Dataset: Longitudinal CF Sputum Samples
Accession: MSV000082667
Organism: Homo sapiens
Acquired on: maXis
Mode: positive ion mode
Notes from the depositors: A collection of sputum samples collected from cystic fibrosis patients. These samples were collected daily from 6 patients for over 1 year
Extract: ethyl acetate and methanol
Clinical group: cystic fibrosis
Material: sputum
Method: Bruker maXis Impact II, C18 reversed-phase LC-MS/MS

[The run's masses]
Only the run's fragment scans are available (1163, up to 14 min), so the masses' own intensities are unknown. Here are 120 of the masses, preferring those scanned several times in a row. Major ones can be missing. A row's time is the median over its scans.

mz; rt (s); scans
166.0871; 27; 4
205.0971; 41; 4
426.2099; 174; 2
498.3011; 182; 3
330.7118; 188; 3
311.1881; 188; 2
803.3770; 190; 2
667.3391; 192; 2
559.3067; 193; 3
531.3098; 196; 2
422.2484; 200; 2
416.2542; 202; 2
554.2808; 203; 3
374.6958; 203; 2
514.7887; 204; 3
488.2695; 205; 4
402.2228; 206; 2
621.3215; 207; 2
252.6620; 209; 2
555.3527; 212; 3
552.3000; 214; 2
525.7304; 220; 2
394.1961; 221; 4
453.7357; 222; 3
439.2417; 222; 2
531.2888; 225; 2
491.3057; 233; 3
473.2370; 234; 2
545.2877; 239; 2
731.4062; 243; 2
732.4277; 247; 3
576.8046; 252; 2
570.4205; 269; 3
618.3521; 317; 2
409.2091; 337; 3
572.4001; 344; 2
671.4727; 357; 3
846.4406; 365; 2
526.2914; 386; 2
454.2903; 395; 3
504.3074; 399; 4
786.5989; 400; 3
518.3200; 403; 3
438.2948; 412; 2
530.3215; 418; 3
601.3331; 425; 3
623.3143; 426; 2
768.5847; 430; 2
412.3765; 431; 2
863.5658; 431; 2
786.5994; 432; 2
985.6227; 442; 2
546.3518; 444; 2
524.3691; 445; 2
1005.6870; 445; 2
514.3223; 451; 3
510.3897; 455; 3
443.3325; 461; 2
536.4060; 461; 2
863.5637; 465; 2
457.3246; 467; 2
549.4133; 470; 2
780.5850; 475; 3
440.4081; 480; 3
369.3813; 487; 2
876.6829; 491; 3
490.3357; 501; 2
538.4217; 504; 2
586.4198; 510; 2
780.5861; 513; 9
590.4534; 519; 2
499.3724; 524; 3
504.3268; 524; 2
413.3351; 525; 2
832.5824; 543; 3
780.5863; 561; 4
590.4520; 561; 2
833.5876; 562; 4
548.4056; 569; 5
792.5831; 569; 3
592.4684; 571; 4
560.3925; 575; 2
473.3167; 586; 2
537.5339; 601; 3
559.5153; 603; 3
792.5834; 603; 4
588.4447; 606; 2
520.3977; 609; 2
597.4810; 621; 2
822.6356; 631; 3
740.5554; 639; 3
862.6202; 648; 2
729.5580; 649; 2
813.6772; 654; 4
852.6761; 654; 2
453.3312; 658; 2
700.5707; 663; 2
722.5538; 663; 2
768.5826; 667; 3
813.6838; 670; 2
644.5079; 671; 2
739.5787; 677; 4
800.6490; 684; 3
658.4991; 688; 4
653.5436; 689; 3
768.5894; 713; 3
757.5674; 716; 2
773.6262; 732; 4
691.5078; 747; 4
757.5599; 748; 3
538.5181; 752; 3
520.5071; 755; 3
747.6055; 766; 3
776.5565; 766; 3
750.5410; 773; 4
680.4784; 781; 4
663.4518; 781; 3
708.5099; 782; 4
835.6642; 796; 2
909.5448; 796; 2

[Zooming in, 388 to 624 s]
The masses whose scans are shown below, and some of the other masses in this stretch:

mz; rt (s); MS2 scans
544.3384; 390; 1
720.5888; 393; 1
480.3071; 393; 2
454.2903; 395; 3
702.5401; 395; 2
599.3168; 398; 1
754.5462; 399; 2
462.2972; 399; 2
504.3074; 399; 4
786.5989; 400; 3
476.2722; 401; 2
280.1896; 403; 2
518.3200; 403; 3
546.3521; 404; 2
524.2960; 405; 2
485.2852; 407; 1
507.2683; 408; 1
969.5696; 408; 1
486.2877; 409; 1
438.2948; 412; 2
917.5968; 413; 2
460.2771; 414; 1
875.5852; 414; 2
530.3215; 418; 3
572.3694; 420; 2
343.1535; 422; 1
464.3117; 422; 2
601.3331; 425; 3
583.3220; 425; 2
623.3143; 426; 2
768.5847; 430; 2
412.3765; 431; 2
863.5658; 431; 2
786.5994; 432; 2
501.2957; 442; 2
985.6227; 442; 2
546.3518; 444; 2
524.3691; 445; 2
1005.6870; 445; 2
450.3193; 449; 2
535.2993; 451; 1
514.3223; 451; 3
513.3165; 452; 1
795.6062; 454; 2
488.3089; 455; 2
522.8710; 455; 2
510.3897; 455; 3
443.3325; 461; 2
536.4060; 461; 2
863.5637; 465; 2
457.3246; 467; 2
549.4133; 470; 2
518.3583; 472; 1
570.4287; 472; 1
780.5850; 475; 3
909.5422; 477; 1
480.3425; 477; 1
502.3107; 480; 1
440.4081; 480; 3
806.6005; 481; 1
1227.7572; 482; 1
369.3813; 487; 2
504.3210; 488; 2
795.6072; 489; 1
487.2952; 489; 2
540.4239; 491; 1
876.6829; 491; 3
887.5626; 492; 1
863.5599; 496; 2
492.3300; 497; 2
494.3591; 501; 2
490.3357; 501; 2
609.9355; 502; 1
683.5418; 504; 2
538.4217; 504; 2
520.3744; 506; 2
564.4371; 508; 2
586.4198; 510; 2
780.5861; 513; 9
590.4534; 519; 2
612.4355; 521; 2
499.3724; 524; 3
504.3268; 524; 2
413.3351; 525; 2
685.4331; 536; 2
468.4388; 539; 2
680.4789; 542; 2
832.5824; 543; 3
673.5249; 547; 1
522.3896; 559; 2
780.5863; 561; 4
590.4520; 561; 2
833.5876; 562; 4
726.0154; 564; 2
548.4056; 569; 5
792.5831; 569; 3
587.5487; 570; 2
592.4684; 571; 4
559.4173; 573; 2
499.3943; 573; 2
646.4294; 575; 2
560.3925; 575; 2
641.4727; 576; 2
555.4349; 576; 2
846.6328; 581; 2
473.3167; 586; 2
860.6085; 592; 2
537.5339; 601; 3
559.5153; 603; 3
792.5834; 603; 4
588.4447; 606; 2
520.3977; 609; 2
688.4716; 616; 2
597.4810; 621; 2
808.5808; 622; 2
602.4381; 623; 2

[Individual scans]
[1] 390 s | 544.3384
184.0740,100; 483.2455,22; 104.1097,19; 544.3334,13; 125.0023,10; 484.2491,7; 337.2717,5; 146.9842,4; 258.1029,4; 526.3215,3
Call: Likely the lipid LPC 20:4 (C28H50NO7P, [M+H]+).
Peak formulas, by exact mass:
  m/z 146.9842 C4H4O4P+
  m/z 337.2717 C21H37O3+
  m/z 544.3334 C28H51NO7P+ (precursor)

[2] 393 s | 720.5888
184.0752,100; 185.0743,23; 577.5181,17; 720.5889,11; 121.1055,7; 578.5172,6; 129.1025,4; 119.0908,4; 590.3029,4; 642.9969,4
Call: Likely the lipid PC O-32:0 (C40H82NO7P, [M+H]+).
Peak formulas, by exact mass:
  m/z 184.0752 C12H10NO+
  m/z 577.5181 C37H69O4+
  m/z 720.5889 C40H83NO7P+ (precursor)

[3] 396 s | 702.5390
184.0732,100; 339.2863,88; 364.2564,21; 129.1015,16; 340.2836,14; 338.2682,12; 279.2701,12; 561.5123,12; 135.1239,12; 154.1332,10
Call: Ion formula probably C39H77NO7P+. Likely class: Glycerophospholipids.
Peak formulas, by exact mass:
  m/z 184.0732 C5H15NO4P+
  m/z 338.2682 C20H36NO3+
  m/z 339.2863 C21H39O3+
  m/z 340.2836 C20H38NO3+

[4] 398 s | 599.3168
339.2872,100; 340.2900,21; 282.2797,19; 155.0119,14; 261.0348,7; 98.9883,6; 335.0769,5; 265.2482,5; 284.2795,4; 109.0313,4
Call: Tentatively the lipid LPI 18:1 (C27H51O12P, [M+H]+). This scan alone may not settle the call.
Peak formulas, by exact mass:
  m/z 339.2872 C21H39O3+

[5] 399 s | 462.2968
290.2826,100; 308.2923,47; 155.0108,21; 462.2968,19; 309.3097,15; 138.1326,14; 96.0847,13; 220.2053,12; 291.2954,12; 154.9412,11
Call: Ion formula probably C23H45NO6P+. Likely class: Glycerophospholipids.
Peak formulas, by exact mass:
  m/z 155.0108 C3H8O5P+
  m/z 220.2053 C15H26N+
  m/z 290.2826 C20H36N+
  m/z 308.2923 C20H38NO+
  m/z 462.2968 C23H45NO6P+ (precursor)

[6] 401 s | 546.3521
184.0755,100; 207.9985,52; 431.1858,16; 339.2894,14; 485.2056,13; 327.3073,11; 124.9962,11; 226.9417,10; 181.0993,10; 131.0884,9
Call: Composition C28H53NO7P+; not identified further. This scan alone may not settle the call.
Peak formulas, by exact mass:
  m/z 184.0755 C12H10NO+
  m/z 207.9985 C5H7NO6P+
  m/z 339.2894 C21H39O3+

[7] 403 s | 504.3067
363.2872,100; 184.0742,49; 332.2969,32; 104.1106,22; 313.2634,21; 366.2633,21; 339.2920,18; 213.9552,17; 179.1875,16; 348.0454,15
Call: Ion formula probably C25H47NO7P+.

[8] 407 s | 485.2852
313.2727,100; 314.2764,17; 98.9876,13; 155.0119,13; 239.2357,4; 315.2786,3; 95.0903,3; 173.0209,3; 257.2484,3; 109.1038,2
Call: Lipid LPG 16:0 (C22H45O9P, [M+H]+), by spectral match.
Peak formulas, by exact mass:
  m/z 173.0209 C3H10O6P+
  m/z 239.2357 C16H31O+
  m/z 257.2484 C16H33O2+
  m/z 313.2727 C19H37O3+

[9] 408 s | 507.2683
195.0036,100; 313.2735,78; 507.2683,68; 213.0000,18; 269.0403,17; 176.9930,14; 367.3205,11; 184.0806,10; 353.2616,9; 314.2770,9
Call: Comes out with scan 8, and together they fit one molecule, C22H45O9P, as [M+H]+ there and [M+Na]+ here. Tentatively the lipid LPG 16:0 (C22H45O9P, [M+Na]+).
Peak formulas, by exact mass:
  m/z 313.2735 C19H37O3+
  m/z 507.2683 C22H45NaO9P+ (precursor)

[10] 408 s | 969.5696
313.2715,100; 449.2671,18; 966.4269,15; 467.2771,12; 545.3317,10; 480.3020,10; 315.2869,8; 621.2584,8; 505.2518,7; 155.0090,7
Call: Comes out with scan 8, and the two masses fit one molecule, C22H45O9P, as [M+H]+ there and [2M+H]+ here. Tentatively the lipid LPG 16:0 (C22H45O9P, [2M+H]+). This ion alone may not settle the call.
Peak formulas, by exact mass:
  m/z 155.0090 C3H8O5P+
  m/z 313.2715 C19H37O3+
  m/z 315.2869 C19H39O3+
  m/z 545.3317 C25H55O8P2+

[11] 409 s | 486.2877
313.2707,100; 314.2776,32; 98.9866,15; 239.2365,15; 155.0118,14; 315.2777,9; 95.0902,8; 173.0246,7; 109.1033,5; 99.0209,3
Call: Tentatively the lipid LPG 16:0 (C22H45O9P, [M+H]+). What was isolated is the M+1 isotope of that ion.

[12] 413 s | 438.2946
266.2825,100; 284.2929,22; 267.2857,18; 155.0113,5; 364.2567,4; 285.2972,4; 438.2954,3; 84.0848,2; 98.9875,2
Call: [M+H]+ of LPE O-16:1, C21H44NO6P; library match, given at the level the spectrum supports.
Peak formulas, by exact mass:
  m/z 266.2825 C18H36N+
  m/z 284.2929 C18H38NO+
  m/z 438.2954 C21H45NO6P+ (precursor)

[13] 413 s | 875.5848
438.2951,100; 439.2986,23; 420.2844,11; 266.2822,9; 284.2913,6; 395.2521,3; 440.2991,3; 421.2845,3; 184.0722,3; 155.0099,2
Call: Elutes with scan 12, and together they fit one molecule, C21H44NO6P, as [M+H]+ there and [2M+H]+ here. Tentatively the lipid LPE O-16:1 (C21H44NO6P, [2M+H]+). This ion alone may not settle the call.
Peak formulas, by exact mass:
  m/z 266.2822 C18H36N+
  m/z 420.2844 C21H43NO5P+
  m/z 438.2951 C21H45NO6P+

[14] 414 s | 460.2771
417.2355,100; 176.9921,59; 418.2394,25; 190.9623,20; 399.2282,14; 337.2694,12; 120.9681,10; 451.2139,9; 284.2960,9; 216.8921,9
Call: Comes out with scan 12, and the two masses fit one molecule, C21H44NO6P, as [M+H]+ there and [M+Na]+ here. Likely the lipid LPE O-16:1 (C21H44NO6P, [M+Na]+).
Peak formulas, by exact mass:
  m/z 120.9681 C2H2O4P+
  m/z 176.9921 C3H7NaO5P+
  m/z 284.2960 C18H38NO+
  m/z 337.2694 C19H38NaO3+
  m/z 399.2282 C19H37NaO5P+ loss of C2H7NO
  m/z 417.2355 C19H39NaO6P+ loss of C2H5N

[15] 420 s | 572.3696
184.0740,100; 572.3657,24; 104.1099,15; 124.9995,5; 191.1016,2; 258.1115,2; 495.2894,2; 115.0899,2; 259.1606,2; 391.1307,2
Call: Tentatively the lipid LPC 22:4 (C30H54NO7P, [M+H]+).
Peak formulas, by exact mass:
  m/z 124.9995 C2H6O4P+
  m/z 572.3657 C30H55NO7P+ (precursor)

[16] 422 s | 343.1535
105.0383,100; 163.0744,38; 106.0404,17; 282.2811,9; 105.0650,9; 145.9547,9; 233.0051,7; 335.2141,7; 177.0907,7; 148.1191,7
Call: Ion formula probably C20H23O5+. Some main peaks are unassigned, so the spectrum may be mixed.

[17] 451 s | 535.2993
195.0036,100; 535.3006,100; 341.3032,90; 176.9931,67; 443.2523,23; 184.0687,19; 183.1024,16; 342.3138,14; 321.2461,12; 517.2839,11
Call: Likely the lipid LPG 18:0 (C24H49O9P, [M+Na]+).
Peak formulas, by exact mass:
  m/z 183.1024 C10H15O3+
  m/z 341.3032 C21H41O3+
  m/z 535.3006 C24H49NaO9P+ (precursor)

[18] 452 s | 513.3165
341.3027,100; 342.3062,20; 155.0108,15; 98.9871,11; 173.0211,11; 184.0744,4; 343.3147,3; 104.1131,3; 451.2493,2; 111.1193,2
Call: Appears at about the same time as scan 17, and the two masses fit one molecule, C24H49O9P, as [M+Na]+ there and [M+H]+ here. [M+H]+ of LPG 18:0, C24H49O9P.
Peak formulas, by exact mass:
  m/z 155.0108 C3H8O5P+
  m/z 173.0211 C3H10O6P+
  m/z 341.3027 C21H41O3+

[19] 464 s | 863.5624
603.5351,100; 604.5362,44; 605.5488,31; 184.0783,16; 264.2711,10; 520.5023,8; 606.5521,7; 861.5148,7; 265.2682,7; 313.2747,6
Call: Ion C45H84O13P+, likely [M+H]+ of C45H83O13P; structure open. Likely class: Glycerophospholipids.
Peak formulas, by exact mass:
  m/z 313.2747 C19H37O3+
  m/z 603.5351 C39H71O4+
  m/z 605.5488 C39H73O4+

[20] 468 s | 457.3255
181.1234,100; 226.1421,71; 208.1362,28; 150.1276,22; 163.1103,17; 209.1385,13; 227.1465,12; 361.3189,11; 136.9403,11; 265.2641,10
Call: Small ions: 150.1276 C10H16N+. Formula: undetermined. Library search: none.

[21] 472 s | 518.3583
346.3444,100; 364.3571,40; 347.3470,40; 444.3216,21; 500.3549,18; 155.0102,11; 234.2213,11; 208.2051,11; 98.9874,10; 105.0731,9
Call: Ion C27H53NO6P+, likely [M+H]+ of C27H52NO6P; structure open.
Peak formulas, by exact mass:
  m/z 155.0102 C3H8O5P+
  m/z 208.2051 C14H26N+
  m/z 234.2213 C16H28N+
  m/z 346.3444 C24H44N+
  m/z 364.3571 C24H46NO+
  m/z 444.3216 C24H47NO4P+ loss of C3H6O2

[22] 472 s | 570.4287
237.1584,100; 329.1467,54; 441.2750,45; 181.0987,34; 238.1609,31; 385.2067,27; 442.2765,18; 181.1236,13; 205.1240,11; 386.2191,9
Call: Formula: undetermined. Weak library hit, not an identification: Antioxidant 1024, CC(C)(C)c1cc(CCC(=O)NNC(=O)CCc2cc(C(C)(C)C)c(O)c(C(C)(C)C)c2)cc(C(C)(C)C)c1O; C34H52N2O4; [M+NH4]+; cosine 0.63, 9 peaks.

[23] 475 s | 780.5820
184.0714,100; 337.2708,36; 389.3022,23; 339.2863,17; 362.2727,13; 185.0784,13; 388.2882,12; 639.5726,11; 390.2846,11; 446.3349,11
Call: Ion formula probably C45H83NO7P+.
Peak formulas, by exact mass:
  m/z 184.0714 C5H15NO4P+
  m/z 337.2708 C21H37O3+
  m/z 339.2863 C21H39O3+
  m/z 389.3022 C25H41O3+
  m/z 446.3349 C24H49NO4P+
  m/z 639.5726 C43H75O3+

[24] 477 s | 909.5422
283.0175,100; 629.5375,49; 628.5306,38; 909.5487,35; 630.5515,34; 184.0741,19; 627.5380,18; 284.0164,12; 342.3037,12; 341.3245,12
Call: Ion C47H83NaO13P+, likely [M+Na]+ of C47H83O13P; structure open. Likely class: Glycerophospholipids.
Peak formulas, by exact mass:
  m/z 283.0175 C6H13NaO9P+
  m/z 627.5380 C41H71O4+
  m/z 909.5487 C47H83NaO13P+ (precursor)

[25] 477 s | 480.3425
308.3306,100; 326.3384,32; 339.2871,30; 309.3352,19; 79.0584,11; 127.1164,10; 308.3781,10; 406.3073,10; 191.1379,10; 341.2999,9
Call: Ion formula probably C24H51NO6P+.
Peak formulas, by exact mass:
  m/z 308.3306 C21H42N+
  m/z 326.3384 C21H44NO+
  m/z 339.2871 C21H39O3+
  m/z 406.3073 C21H45NO4P+ loss of C3H6O2

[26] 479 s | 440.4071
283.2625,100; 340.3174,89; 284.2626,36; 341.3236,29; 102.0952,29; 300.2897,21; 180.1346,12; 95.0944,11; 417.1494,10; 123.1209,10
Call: Ion formula probably C27H54NO3+. This scan alone may not settle the call.
Peak formulas, by exact mass:
  m/z 283.2625 C18H35O2+
  m/z 300.2897 C18H38NO2+
  m/z 340.3174 C21H42NO2+

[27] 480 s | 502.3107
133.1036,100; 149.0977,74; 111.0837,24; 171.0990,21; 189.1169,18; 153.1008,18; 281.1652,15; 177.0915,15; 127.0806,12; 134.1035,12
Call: Ion formula probably C29H44NO6+. This scan alone may not settle the call. Some main peaks are unassigned, so the spectrum may be mixed.

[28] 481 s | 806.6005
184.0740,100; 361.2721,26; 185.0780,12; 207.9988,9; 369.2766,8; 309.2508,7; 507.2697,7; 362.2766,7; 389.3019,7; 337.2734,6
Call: Ion formula probably C47H85NO7P+.
Peak formulas, by exact mass:
  m/z 207.9988 C5H7NO6P+
  m/z 337.2734 C21H37O3+
  m/z 361.2721 C23H37O3+
  m/z 389.3019 C25H41O3+

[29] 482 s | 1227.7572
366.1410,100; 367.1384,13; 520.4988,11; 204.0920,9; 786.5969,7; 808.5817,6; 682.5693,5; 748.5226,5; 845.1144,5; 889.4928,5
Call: Ion C60H111N2O23+, likely [M+H]+ of C60H110N2O23; structure open. Likely class: Sphingolipids.
Ranked candidates for C60H110N2O23 [M+H]+:
  Gb4Cer d18:1/16:0, CCCCCCCCCCCCCC=CC(O)C(COC1OC(CO)C(OC2OC(CO)C(OC3OC(CO)C(O)C(OC4OC(CO)C(O)C(O)C4NC(C)=O)C3O)C(O)C2O)C(O)C1O)NC(=O)CCCCCCCCCCCCCCC (0.14)
  GA1 d18:1/16:0, CCCCCCCCCCCCCC=CC(O)C(COC1OC(CO)C(OC2OC(CO)C(OC3OC(CO)C(O)C(OC4OC(CO)C(O)C(O)C4O)C3NC(C)=O)C(O)C2O)C(O)C1O)NC(=O)CCCCCCCCCCCCCCC (0.10)
  GA1 d20:0/14:1, CCCCC=CCCCCCCCC(=O)NC(COC1OC(CO)C(OC2OC(CO)C(OC3OC(CO)C(O)C(OC4OC(CO)C(O)C(O)C4O)C3NC(C)=O)C(O)C2O)C(O)C1O)C(O)CCCCCCCCCCCCCCCCC (0.06)
  GA1 d18:0/28:5, CCCCCCC=CCCCCCCCC(=O)NC(COC1OC(CO)C(OC2OC(CO)C(OC3OC(CO)C(O)C(OC4OC(CO)C(O)C(O)C4O)C3NC(C)=O)C(O)C2O)C(O)C1O)C(O)CCCCCCCCCCCCCCC (0.06)
  GA1 d18:0/32:6, CCCCCCCCCC=CCCCCC(=O)NC(COC1OC(CO)C(OC2OC(CO)C(OC3OC(CO)C(O)C(OC4OC(CO)C(O)C(O)C4O)C3NC(C)=O)C(O)C2O)C(O)C1O)C(O)CCCCCCCCCCCCCCC (0.06)
  not listed (0.58)
Peak formulas, by exact mass:
  m/z 367.1384 C18H23O8+
  m/z 748.5226 C39H74NO12+
  m/z 808.5817 C42H82NO13+

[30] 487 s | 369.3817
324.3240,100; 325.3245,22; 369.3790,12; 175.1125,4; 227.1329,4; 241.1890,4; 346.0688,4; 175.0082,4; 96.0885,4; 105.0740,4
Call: Likely Stearamidopropyl dimethylamine, CCCCCCCCCCCCCCCCCC(=O)NCCCN(C)C or a close isomer (C23H48N2O, [M+H]+). Likely class: Fatty Acyls. This scan alone may not settle the call.
Peak formulas, by exact mass:
  m/z 324.3240 C21H42NO+ loss of C2H7N
  m/z 369.3790 C23H49N2O+ (precursor)

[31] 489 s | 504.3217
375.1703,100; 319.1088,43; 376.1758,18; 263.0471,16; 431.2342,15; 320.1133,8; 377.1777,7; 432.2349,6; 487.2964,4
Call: Tentatively CC(C)(C)c1cc2c(c(C(C)(C)C)c1)OP(=O)(O)Oc1c(cc(C(C)(C)C)cc1C(C)(C)C)C2 (C29H43O4P, [M+NH4]+).
Ranked candidates for C29H43O4P [M+NH4]+:
  CC(C)(C)c1cc2c(c(C(C)(C)C)c1)OP(=O)(O)Oc1c(cc(C(C)(C)C)cc1C(C)(C)C)C2 (0.60)
  not listed (0.40)
Peak formulas, by exact mass:
  m/z 319.1088 C17H20O4P+
  m/z 375.1703 C21H28O4P+
  m/z 431.2342 C25H36O4P+ loss of C4H11N
  m/z 487.2964 C29H44O4P+ loss of NH3

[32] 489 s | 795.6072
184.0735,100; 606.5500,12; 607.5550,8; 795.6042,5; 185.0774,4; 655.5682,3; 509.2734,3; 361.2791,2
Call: Tentatively the lipid PC O-38:5 (C46H84NO7P, [M+H]+). What was isolated is the M+1 isotope of that ion.

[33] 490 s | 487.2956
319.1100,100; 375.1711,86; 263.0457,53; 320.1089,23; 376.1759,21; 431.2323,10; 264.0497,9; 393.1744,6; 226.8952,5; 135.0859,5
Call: Appears at about the same time as scan 31, and together they fit one molecule, C29H43O4P, as [M+NH4]+ there and [M+H]+ here. Tentatively CC(C)(C)c1cc2c(c(C(C)(C)C)c1)OP(=O)(O)Oc1c(cc(C(C)(C)C)cc1C(C)(C)C)C2 (C29H43O4P, [M+H]+).
Ranked candidates for C29H43O4P [M+H]+:
  CC(C)(C)c1cc2c(c(C(C)(C)C)c1)OP(=O)(O)Oc1c(cc(C(C)(C)C)cc1C(C)(C)C)C2 (0.55)
  not listed (0.45)
Peak formulas, by exact mass:
  m/z 263.0457 C13H12O4P+
  m/z 319.1100 C17H20O4P+
  m/z 375.1711 C21H28O4P+
  m/z 431.2323 C25H36O4P+ loss of C4H8

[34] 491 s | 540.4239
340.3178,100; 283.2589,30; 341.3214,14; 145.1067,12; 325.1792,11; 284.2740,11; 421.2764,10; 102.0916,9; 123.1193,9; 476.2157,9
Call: Ion formula probably C31H58NO6+.
Peak formulas, by exact mass:
  m/z 102.0916 C5H12NO+
  m/z 340.3178 C21H42NO2+

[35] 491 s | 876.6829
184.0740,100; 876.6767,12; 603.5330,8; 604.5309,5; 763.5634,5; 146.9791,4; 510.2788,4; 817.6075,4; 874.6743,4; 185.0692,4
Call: Ion C52H95NO7P+, likely [M+H]+ of C52H94NO7P; structure open. Likely class: Glycerophospholipids.
Peak formulas, by exact mass:
  m/z 603.5330 C39H71O4+
  m/z 604.5309 C38H70NO4+
  m/z 763.5634 C45H80O7P+

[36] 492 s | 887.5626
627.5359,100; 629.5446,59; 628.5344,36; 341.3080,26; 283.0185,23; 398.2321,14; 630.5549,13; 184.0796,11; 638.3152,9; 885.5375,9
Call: Likely the lipid PI 38:4 (C47H83O13P, [M+H]+).
Peak formulas, by exact mass:
  m/z 283.0185 C8H12O9P+
  m/z 627.5359 C41H71O4+

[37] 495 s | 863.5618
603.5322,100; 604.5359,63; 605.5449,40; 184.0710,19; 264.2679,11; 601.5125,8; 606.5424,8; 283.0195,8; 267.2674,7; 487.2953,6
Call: Ion C45H84O13P+, likely [M+H]+ of C45H83O13P; structure open. Likely class: Glycerophospholipids.
Peak formulas, by exact mass:
  m/z 267.2674 C18H35O+
  m/z 283.0195 C8H12O9P+
  m/z 603.5322 C39H71O4+

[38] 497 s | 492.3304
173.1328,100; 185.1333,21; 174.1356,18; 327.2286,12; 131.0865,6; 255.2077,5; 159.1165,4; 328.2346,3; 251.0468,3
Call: Ion C28H46NO6+, likely [M+NH4]+ of C28H42O6; structure open. Likely class: Prenol lipids.
Ranked candidates for C28H42O6 [M+NH4]+:
  CC(=O)OCCOCCOCCOC(=O)C1(C)CCCC2(C)c3ccc(C(C)C)cc3CCC12 (in silico) (0.16)
  COC(=O)CCOCCOCCOC(=O)C1(C)CCCC2(C)c3ccc(C(C)C)cc3CCC12 (in silico) (0.03)
  not listed (0.81)
Peak formulas, by exact mass:
  m/z 131.0865 C10H11+
  m/z 173.1328 C13H17+
  m/z 185.1333 C14H17+
  m/z 327.2286 C22H31O2+

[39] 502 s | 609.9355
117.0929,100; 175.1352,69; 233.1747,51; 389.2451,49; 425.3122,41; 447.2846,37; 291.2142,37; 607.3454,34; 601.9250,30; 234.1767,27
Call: Formula: undetermined. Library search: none.

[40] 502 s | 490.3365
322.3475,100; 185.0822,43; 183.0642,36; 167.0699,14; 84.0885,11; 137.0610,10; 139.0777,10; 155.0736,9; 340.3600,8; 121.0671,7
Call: Ion formula probably C25H48NO8+.
Ranked candidates for C25H44O8 [M+NH4]+:
  2,2-bis(octanoyloxymethyl)heptanedioic acid, CCCCCCCC(=O)OCC(CCCCC(=O)O)(COC(=O)CCCCCCC)C(=O)O (0.14)
  CCCCCCCC(=O)OCOC(=O)C(CCCCC(=O)O)COC(=O)CCCCCCC (0.04)
  not listed (0.82)
Peak formulas, by exact mass:
  m/z 167.0699 C9H11O3+
  m/z 183.0642 C9H11O4+
  m/z 322.3475 C22H44N+

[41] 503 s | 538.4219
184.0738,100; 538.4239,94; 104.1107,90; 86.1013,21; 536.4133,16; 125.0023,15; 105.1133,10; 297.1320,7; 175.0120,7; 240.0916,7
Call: Composition C28H61NO6P+; not identified further. This scan alone may not settle the call.

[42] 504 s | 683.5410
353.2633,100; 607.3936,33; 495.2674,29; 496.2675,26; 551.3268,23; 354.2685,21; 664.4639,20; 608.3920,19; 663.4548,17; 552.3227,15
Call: Composition C38H76NaO8+; not identified further. This scan alone may not settle the call. Some main peaks are unassigned, so the spectrum may be mixed.

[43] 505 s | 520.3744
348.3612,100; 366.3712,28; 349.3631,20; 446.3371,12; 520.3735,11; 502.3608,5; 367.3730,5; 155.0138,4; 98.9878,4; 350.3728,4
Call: Likely the lipid LPE O-22:2 (C27H54NO6P, [M+H]+).
Peak formulas, by exact mass:
  m/z 348.3612 C24H46N+
  m/z 366.3712 C24H48NO+
  m/z 446.3371 C24H49NO4P+ loss of C3H6O2
  m/z 502.3608 C27H53NO5P+ loss of H2O
  m/z 520.3735 C27H55NO6P+ (precursor)

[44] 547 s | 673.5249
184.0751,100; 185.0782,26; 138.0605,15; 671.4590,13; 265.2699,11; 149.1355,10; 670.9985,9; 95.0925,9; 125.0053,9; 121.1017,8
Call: Likely the lipid SM 32:2;O2 (C37H73N2O6P, [M+H]+).
Peak formulas, by exact mass:
  m/z 121.1017 C9H13+
  m/z 184.0751 C12H10NO+

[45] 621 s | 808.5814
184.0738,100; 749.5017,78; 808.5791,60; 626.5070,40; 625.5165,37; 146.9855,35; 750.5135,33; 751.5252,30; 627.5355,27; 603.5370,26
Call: Ion formula probably C44H84NNaO8P+. Likely class: Glycerophospholipids.
Peak formulas, by exact mass:
  m/z 749.5017 C41H75NaO8P+ loss of C3H9N
  m/z 751.5252 C41H77NaO8P+ loss of C3H7N
  m/z 808.5791 C44H84NNaO8P+ (precursor)

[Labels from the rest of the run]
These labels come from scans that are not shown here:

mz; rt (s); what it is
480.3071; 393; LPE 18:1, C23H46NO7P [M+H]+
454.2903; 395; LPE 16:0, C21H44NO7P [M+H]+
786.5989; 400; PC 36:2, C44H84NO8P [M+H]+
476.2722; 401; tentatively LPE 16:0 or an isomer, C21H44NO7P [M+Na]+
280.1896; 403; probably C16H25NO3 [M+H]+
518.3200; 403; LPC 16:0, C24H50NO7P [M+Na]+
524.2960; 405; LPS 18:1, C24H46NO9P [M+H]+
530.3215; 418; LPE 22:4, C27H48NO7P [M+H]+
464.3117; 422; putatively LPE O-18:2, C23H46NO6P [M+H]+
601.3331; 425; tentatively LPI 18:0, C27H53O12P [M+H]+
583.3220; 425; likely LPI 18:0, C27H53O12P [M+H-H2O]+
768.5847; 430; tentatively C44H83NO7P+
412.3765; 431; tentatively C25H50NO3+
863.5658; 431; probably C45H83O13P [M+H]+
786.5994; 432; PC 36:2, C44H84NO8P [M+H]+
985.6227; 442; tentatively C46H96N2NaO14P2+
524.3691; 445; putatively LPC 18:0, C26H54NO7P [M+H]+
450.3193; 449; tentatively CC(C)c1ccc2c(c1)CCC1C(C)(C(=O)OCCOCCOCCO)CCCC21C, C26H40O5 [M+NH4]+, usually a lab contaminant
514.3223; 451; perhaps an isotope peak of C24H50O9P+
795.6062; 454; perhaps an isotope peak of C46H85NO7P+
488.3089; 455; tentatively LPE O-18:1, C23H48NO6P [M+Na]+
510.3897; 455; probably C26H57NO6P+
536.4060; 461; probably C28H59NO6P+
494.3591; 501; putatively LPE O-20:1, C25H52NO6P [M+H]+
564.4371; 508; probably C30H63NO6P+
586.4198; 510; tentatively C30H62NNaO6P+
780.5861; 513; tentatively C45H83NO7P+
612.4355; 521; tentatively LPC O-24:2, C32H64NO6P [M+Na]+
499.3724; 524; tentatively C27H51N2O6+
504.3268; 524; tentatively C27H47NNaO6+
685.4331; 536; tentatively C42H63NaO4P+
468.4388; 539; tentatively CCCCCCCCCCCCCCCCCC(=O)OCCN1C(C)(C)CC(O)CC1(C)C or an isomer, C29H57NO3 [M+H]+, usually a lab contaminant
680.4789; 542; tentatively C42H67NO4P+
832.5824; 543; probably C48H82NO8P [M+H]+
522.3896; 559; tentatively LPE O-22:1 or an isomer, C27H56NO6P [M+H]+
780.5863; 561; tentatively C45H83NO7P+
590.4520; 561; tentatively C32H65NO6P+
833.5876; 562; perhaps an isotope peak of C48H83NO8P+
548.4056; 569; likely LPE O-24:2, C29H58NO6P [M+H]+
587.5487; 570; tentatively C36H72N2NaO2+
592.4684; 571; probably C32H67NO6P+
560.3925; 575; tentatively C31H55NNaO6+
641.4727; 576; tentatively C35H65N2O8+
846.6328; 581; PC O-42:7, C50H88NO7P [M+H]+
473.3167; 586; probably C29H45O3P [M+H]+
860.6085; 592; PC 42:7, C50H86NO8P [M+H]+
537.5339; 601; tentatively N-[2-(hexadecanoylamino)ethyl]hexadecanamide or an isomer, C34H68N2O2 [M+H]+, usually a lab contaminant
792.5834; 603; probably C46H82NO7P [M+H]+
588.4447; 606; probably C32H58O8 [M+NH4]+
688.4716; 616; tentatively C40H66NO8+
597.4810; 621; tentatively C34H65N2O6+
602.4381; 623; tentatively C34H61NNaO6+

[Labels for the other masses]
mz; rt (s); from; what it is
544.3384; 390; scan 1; likely LPC 20:4, C28H50NO7P [M+H]+
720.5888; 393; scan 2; likely PC O-32:0, C40H82NO7P [M+H]+
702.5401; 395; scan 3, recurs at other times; tentatively C39H77NO7P+ (perhaps background, or a peak's tail)
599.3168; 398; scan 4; tentatively LPI 18:1, C27H51O12P [M+H]+
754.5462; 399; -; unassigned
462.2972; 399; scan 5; tentatively C23H45NO6P+
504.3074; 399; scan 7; tentatively C25H47NO7P+
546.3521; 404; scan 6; probably C28H53NO7P+
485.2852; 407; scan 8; putatively LPG 16:0, C22H45O9P [M+H]+
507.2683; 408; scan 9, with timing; probably [M+Na]+ of the molecule that gives 485.2852 (putatively LPG 16:0)
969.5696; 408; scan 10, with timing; probably [2M+H]+ of the molecule that gives 485.2852 (putatively LPG 16:0)
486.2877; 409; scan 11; perhaps an isotope peak of C22H46O9P+
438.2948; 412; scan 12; putatively LPE O-16:1, C21H44NO6P [M+H]+
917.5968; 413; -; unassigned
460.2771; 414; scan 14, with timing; probably [M+Na]+ of the molecule that gives 438.2948 (putatively LPE O-16:1)
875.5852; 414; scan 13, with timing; probably [2M+H]+ of the molecule that gives 438.2948 (putatively LPE O-16:1)
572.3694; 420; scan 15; tentatively LPC 22:4, C30H54NO7P [M+H]+
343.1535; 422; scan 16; tentatively C20H23O5+ (the spectrum may be mixed)
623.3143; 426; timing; probably [M+Na]+ of the molecule that gives 601.3331 (tentatively LPI 18:0)
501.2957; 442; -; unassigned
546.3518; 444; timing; probably [M+Na]+ of the molecule that gives 524.3691 (putatively LPC 18:0)
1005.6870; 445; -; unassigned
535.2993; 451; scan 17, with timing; probably [M+Na]+ of the molecule that gives 513.3165 (LPG 18:0)
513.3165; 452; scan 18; LPG 18:0, C24H49O9P [M+H]+
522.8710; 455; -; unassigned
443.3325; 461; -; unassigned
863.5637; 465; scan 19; probably C45H83O13P [M+H]+
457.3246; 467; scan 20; unassigned
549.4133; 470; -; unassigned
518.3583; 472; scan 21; probably C27H52NO6P [M+H]+
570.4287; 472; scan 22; unassigned
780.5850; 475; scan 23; tentatively C45H83NO7P+
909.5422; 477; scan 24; probably C47H83O13P [M+Na]+
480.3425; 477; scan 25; tentatively C24H51NO6P+
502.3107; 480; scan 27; tentatively C29H44NO6+ (the spectrum may be mixed)
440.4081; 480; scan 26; tentatively C27H54NO3+
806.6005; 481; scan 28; tentatively C47H85NO7P+
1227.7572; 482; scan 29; probably C60H110N2O23 [M+H]+
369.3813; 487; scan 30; likely Stearamidopropyl dimethylamine or an isomer, C23H48N2O [M+H]+, usually a lab contaminant
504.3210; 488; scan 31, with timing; probably [M+NH4]+ of the molecule that gives 487.2952 (C29H43O4P), usually a lab contaminant
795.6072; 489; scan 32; perhaps an isotope peak of C46H85NO7P+
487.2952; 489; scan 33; tentatively CC(C)(C)c1cc2c(c(C(C)(C)C)c1)OP(=O)(O)Oc1c(cc(C(C)(C)C)cc1C(C)(C)C)C2, C29H43O4P [M+H]+, usually a lab contaminant
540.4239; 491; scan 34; tentatively C31H58NO6+
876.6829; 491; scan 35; probably C52H94NO7P [M+H]+
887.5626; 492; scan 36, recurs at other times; likely PI 38:4, C47H83O13P [M+H]+ (perhaps background, or a peak's tail)
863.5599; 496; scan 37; probably C45H83O13P [M+H]+
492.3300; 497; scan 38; probably C28H42O6 [M+NH4]+
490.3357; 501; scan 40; tentatively C25H48NO8+
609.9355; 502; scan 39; unassigned
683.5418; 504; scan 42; probably C38H76NaO8+ (the spectrum may be mixed)
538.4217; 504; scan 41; probably C28H61NO6P+
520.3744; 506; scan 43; likely LPE O-22:2, C27H54NO6P [M+H]+
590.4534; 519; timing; probably [M+H]+ of the molecule that gives 612.4355 (tentatively LPC O-24:2)
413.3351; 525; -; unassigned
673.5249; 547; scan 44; likely SM 32:2;O2, C37H73N2O6P [M+H]+
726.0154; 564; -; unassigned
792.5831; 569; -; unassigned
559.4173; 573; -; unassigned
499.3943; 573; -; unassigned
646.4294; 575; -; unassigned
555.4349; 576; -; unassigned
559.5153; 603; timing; probably [M+Na]+ of the molecule that gives 537.5339 (tentatively N-[2-(hexadecanoylamino)ethyl]hexadecanamide or an isomer), usually a lab contaminant
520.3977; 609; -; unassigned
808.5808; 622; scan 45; tentatively C44H84NNaO8P+

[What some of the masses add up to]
- At 407 s, 3 masses probably come from one molecule, putatively LPG 16:0 (C22H45O9P): 485.2852 [M+H]+, 507.2683 [M+Na]+ and 969.5696 [2M+H]+.
- At 412 s, 3 masses probably come from one molecule, putatively LPE O-16:1 (C21H44NO6P): 438.2948 [M+H]+, 460.2771 [M+Na]+ and 875.5852 [2M+H]+.
- At 425 s, 2 masses probably come from one molecule, tentatively LPI 18:0 (C27H53O12P): 601.3331 [M+H]+ and 623.3143 [M+Na]+.
- At 445 s, 2 masses probably come from one molecule, putatively LPC 18:0 (C26H54NO7P): 524.3691 [M+H]+ and 546.3518 [M+Na]+.
- At 452 s, 2 masses probably come from one molecule, LPG 18:0 (C24H49O9P): 513.3165 [M+H]+ and 535.2993 [M+Na]+.
- At 489 s, 2 masses probably come from one molecule, tentatively CC(C)(C)c1cc2c(c(C(C)(C)C)c1)OP(=O)(O)Oc1c(cc(C(C)(C)C)cc1C(C)(C)C)C2 (C29H43O4P), usually a lab contaminant: 487.2952 [M+H]+ and 504.3210 [M+NH4]+.
- At 521 s, 2 masses probably come from one molecule, tentatively LPC O-24:2 (C32H64NO6P): 612.4355 [M+Na]+ and 590.4534 [M+H]+.
- At 601 s, 2 masses probably come from one molecule, tentatively N-[2-(hexadecanoylamino)ethyl]hexadecanamide or an isomer (C34H68N2O2), usually a lab contaminant: 537.5339 [M+H]+ and 559.5153 [M+Na]+.